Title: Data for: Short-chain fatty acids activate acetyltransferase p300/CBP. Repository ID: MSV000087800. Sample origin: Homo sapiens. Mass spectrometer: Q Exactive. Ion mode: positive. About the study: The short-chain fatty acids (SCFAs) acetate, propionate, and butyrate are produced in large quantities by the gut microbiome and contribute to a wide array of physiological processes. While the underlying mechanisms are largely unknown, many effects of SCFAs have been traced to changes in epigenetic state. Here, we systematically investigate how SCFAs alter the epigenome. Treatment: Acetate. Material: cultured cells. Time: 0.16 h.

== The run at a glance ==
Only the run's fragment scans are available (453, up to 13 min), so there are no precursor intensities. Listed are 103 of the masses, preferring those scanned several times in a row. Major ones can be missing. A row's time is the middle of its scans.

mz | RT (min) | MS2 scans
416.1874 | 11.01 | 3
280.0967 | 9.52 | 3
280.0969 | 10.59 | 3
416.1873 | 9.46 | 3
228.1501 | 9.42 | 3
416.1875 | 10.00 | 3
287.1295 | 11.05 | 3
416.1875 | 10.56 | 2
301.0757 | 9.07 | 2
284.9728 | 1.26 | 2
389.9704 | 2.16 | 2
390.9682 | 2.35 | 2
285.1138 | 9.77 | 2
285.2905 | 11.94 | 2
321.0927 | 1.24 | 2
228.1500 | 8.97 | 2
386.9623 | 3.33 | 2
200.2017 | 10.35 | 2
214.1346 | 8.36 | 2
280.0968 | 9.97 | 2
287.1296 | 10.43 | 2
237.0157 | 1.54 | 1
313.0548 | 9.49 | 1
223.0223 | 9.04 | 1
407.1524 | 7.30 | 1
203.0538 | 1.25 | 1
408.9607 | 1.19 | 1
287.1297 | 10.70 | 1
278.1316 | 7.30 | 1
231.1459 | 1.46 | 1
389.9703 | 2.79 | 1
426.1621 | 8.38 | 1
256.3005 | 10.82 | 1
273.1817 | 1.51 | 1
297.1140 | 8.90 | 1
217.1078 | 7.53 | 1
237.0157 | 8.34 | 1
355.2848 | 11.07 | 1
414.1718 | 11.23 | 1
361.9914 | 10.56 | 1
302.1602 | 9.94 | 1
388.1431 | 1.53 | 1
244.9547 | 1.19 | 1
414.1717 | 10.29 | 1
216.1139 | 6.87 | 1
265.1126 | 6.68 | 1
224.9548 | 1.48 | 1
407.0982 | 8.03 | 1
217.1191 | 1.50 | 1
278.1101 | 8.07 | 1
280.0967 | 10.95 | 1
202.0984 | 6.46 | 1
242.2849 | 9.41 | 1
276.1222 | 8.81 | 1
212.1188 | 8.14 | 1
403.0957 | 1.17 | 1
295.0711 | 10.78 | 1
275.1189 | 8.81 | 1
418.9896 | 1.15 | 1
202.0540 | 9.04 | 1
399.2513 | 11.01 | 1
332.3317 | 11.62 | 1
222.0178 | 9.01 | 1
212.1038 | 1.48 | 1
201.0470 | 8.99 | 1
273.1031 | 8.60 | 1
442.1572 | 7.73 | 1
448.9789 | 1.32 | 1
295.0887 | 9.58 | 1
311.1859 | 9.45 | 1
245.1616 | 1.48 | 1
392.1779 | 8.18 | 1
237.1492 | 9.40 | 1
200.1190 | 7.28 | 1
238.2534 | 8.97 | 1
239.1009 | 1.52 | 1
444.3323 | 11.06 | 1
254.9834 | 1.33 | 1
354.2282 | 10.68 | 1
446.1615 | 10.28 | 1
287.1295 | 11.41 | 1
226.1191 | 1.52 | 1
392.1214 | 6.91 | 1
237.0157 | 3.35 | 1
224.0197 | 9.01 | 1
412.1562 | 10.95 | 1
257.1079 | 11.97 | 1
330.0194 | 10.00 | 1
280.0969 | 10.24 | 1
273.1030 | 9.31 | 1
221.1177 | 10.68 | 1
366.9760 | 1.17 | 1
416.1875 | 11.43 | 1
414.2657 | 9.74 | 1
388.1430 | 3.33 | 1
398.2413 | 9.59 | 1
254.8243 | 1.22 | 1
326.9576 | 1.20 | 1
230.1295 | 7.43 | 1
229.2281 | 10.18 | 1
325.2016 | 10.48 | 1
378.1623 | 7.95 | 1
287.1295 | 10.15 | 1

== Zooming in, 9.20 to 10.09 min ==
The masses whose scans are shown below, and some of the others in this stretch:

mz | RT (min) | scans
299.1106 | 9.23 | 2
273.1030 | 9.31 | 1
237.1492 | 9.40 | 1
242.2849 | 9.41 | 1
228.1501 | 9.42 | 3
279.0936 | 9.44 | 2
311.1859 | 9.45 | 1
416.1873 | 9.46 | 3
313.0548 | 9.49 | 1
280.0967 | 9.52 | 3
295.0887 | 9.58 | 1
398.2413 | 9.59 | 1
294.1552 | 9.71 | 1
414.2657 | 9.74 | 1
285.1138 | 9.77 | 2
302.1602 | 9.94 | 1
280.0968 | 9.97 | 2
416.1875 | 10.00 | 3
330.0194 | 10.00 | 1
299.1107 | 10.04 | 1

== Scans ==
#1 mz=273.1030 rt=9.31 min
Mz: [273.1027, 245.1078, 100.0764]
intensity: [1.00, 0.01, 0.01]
C18H13N2O+; most likely C18H12N2O as [M+H]+. No structure assigned. A better scan would help confirm this.
Peak formulas, by exact mass:
  245.1078 C17H13N2+ (CO lost)
  273.1027 C18H13N2O+ precursor
Structure candidates for C18H12N2O [M+H]+, most likely first:
  C#Cc1ccccc1NC(=O)c1ccc2ccccc2n1 (in silico) 0.12
  none of these 0.88

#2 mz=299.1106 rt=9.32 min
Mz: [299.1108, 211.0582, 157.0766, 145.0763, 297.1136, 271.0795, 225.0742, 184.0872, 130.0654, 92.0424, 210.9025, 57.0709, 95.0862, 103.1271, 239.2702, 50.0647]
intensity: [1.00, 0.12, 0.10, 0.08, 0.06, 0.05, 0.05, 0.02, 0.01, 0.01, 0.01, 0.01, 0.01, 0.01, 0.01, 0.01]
Likely Triethyl citrate, CCOC(=O)CC(O)(CC(=O)OCC)C(=O)OCC (C12H20O7, [M+Na]+).

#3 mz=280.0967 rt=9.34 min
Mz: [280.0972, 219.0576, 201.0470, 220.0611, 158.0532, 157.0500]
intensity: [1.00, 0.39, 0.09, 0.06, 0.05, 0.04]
Best ion formula, uncertain: C18H16OP+. What was isolated is the M+1 isotope of that ion.

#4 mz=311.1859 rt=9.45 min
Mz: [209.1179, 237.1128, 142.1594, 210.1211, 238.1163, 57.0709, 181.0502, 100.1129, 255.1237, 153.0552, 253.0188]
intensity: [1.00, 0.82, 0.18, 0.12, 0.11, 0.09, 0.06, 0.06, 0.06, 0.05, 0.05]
C17H27O5+; most likely C17H26O5 as [M+H]+. No structure assigned.
Peak formulas, by exact mass:
  57.0709 C4H9+
  153.0552 C8H9O3+
  181.0502 C9H9O4+
  209.1179 C12H17O3+
  237.1128 C13H17O4+ (C4H10O lost)
  255.1237 C13H19O5+ (C4H8 lost)

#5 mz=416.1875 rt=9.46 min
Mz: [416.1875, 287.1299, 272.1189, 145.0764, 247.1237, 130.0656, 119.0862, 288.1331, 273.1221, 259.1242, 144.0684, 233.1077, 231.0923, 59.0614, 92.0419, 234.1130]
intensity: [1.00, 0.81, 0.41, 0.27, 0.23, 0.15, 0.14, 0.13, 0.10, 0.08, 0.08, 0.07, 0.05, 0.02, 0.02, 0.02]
Small ions: 145.0764 C9H9N2+, 130.0656 C9H8N+, 119.0862 C9H11+. Often a marker: 130.0656 (indole methylene); isomers are possible. Tentative formulas, best first: C27H22N5+ 0.10. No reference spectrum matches.

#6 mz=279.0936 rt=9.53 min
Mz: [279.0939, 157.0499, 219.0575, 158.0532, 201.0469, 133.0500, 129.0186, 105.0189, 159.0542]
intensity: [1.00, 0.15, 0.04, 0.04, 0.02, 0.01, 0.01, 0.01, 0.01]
Best ion formula, uncertain: C18H16OP+.

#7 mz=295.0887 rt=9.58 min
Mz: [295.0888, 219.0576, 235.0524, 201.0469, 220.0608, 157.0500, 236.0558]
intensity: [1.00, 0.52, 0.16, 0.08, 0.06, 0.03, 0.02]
Likely O=P(Oc1ccccc1)(c1ccccc1)c1ccccc1 (C18H15O2P, [M+H]+). Likely class: Benzene and substituted derivatives.
Peak formulas, by exact mass:
  219.0576 C12H12O2P+ (C6H4 lost)
  295.0888 C18H16O2P+ precursor
Structure candidates for C18H15O2P [M+H]+, most likely first:
  O=P(Oc1ccccc1)(c1ccccc1)c1ccccc1 0.74
  none of these 0.26

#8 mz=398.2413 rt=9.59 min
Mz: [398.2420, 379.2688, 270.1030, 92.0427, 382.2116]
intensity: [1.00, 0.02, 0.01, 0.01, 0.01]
Best ion formula, uncertain: C21H33N3NaO3+. This ion alone may not settle the call.

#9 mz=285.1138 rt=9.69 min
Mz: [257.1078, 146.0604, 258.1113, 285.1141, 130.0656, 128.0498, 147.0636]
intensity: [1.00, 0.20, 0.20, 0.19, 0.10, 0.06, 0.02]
Best ion formula, uncertain: C18H13N4+.

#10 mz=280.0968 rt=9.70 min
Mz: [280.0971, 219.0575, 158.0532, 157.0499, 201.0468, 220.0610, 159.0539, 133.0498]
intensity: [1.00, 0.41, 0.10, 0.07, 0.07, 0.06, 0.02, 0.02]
Best ion formula, uncertain: C18H16OP+. What was isolated is the M+1 isotope of that ion.

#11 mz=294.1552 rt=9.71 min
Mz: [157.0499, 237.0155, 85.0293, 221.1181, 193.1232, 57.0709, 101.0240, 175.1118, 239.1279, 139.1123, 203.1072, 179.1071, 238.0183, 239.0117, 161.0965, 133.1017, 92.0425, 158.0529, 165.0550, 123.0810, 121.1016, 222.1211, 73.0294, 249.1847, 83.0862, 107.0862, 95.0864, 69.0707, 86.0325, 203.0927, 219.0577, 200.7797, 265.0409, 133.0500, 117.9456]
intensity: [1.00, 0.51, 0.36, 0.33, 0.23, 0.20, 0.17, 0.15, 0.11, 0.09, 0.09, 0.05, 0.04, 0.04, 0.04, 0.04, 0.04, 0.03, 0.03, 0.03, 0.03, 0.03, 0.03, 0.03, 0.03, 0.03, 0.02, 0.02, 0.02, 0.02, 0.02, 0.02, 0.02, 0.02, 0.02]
C12H24NO7+; most likely C12H20O7 as [M+NH4]+. No structure assigned.
Peak formulas, by exact mass:
  57.0709 C4H9+
  85.0293 C4H5O2+
  101.0240 C4H5O3+
  139.1123 C9H15O+
  179.1071 C11H15O2+
Structure candidates for C12H20O7 [M+NH4]+, most likely first:
  Triethyl citrate, CCOC(=O)CC(O)(CC(=O)OCC)C(=O)OCC 0.45
  none of these 0.55

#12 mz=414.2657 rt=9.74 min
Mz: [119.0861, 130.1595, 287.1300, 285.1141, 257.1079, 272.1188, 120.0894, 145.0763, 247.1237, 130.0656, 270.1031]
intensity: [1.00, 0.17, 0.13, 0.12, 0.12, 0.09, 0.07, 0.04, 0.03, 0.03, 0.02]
Small ions: 130.1595 C8H20N+, 119.0861 C9H11+. No confident formula. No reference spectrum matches.

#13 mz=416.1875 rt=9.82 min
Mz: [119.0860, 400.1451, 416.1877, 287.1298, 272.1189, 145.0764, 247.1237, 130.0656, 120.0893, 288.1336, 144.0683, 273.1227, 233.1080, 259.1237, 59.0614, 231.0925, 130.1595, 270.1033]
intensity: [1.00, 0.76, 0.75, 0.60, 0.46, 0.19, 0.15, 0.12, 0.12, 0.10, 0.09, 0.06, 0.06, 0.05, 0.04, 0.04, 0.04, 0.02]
Small ions: 145.0764 C9H9N2+, 130.0656 C9H8N+, 119.0860 C9H11+. No confident formula. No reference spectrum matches.

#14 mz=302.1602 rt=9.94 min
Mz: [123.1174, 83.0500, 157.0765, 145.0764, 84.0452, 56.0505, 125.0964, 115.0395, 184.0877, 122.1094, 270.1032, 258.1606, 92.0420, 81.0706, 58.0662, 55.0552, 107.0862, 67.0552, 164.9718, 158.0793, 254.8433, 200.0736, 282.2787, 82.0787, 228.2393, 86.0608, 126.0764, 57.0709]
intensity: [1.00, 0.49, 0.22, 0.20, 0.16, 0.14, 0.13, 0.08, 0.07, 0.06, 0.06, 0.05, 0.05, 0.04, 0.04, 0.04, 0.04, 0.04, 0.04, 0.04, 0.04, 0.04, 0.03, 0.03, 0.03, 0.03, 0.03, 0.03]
Composition C14H24NO6+; not identified further. A better scan would help confirm this.
Peak formulas, by exact mass:
  55.0552 C4H7+
  56.0505 C3H6N+
  58.0662 C3H8N+
  67.0552 C5H7+
  81.0706 C6H9+
  83.0500 C5H7O+
  84.0452 C4H6NO+
  107.0862 C8H11+
  115.0395 C5H7O3+
  123.1174 C9H15+
  125.0964 C8H13O+

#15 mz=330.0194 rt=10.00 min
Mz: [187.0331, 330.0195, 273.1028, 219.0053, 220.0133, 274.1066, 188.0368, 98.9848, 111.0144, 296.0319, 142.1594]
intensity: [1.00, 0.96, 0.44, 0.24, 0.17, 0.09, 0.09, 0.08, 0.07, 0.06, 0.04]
Best ion formula, uncertain: C15H12N3S3+.
Peak formulas, by exact mass:
  187.0331 C10H7N2S+
  219.0053 C10H7N2S2+
  220.0133 C10H8N2S2+•
  296.0319 C15H10N3S2+ (H2S lost)
  330.0195 C15H12N3S3+ precursor

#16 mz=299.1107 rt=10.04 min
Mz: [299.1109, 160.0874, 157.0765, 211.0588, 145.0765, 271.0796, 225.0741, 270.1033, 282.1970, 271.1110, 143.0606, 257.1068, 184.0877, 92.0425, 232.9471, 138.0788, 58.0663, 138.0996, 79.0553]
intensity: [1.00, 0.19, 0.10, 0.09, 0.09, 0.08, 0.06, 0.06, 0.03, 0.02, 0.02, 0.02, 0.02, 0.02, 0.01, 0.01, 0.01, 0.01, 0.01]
Likely Triethyl citrate, CCOC(=O)CC(O)(CC(=O)OCC)C(=O)OCC (C12H20O7, [M+Na]+).
Peak formulas, by exact mass:
  79.0553 C6H7+
  211.0588 C8H12NaO5+ (C4H8O2 lost)
  225.0741 C9H14NaO5+ (C3H6O2 lost)
  271.0796 C10H16NaO7+ (C2H4 lost)
  299.1109 C12H20NaO7+ precursor
Structure candidates for C12H20O7 [M+Na]+, most likely first:
  Triethyl citrate, CCOC(=O)CC(O)(CC(=O)OCC)C(=O)OCC 0.84
  none of these 0.16

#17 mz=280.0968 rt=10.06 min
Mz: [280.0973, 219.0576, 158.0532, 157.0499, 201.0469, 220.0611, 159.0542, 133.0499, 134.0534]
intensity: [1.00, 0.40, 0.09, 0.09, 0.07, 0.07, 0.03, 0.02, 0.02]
Best ion formula, uncertain: C18H16OP+. What was isolated is the M+1 isotope of that ion.

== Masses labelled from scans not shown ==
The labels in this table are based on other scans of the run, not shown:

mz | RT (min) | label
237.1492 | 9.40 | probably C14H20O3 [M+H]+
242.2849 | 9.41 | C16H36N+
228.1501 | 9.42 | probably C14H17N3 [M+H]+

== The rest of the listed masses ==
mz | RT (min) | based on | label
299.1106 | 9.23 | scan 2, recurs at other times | likely Triethyl citrate, C12H20O7 [M+Na]+, usually a lab contaminant (perhaps background, or a peak's tail)
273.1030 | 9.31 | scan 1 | probably C18H12N2O [M+H]+
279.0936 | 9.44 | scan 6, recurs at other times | tentatively C18H16OP+ (perhaps background, or a peak's tail)
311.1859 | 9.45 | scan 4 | probably C17H26O5 [M+H]+
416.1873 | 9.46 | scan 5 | unassigned
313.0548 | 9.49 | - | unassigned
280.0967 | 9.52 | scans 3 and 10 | perhaps an isotope peak of C18H16OP+
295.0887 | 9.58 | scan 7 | likely O=P(Oc1ccccc1)(c1ccccc1)c1ccccc1, C18H15O2P [M+H]+, usually a lab contaminant
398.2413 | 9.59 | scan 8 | tentatively C21H33N3NaO3+
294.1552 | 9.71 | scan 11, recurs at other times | probably C12H20O7 [M+NH4]+ (perhaps background, or a peak's tail)
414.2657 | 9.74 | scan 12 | unassigned
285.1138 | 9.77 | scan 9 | tentatively C18H13N4+
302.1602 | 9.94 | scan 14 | probably C14H24NO6+
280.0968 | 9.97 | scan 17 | perhaps an isotope peak of C18H16OP+
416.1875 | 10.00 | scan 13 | unassigned
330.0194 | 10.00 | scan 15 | tentatively C15H12N3S3+
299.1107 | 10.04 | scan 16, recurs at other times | likely Triethyl citrate, C12H20O7 [M+Na]+, usually a lab contaminant (perhaps background, or a peak's tail)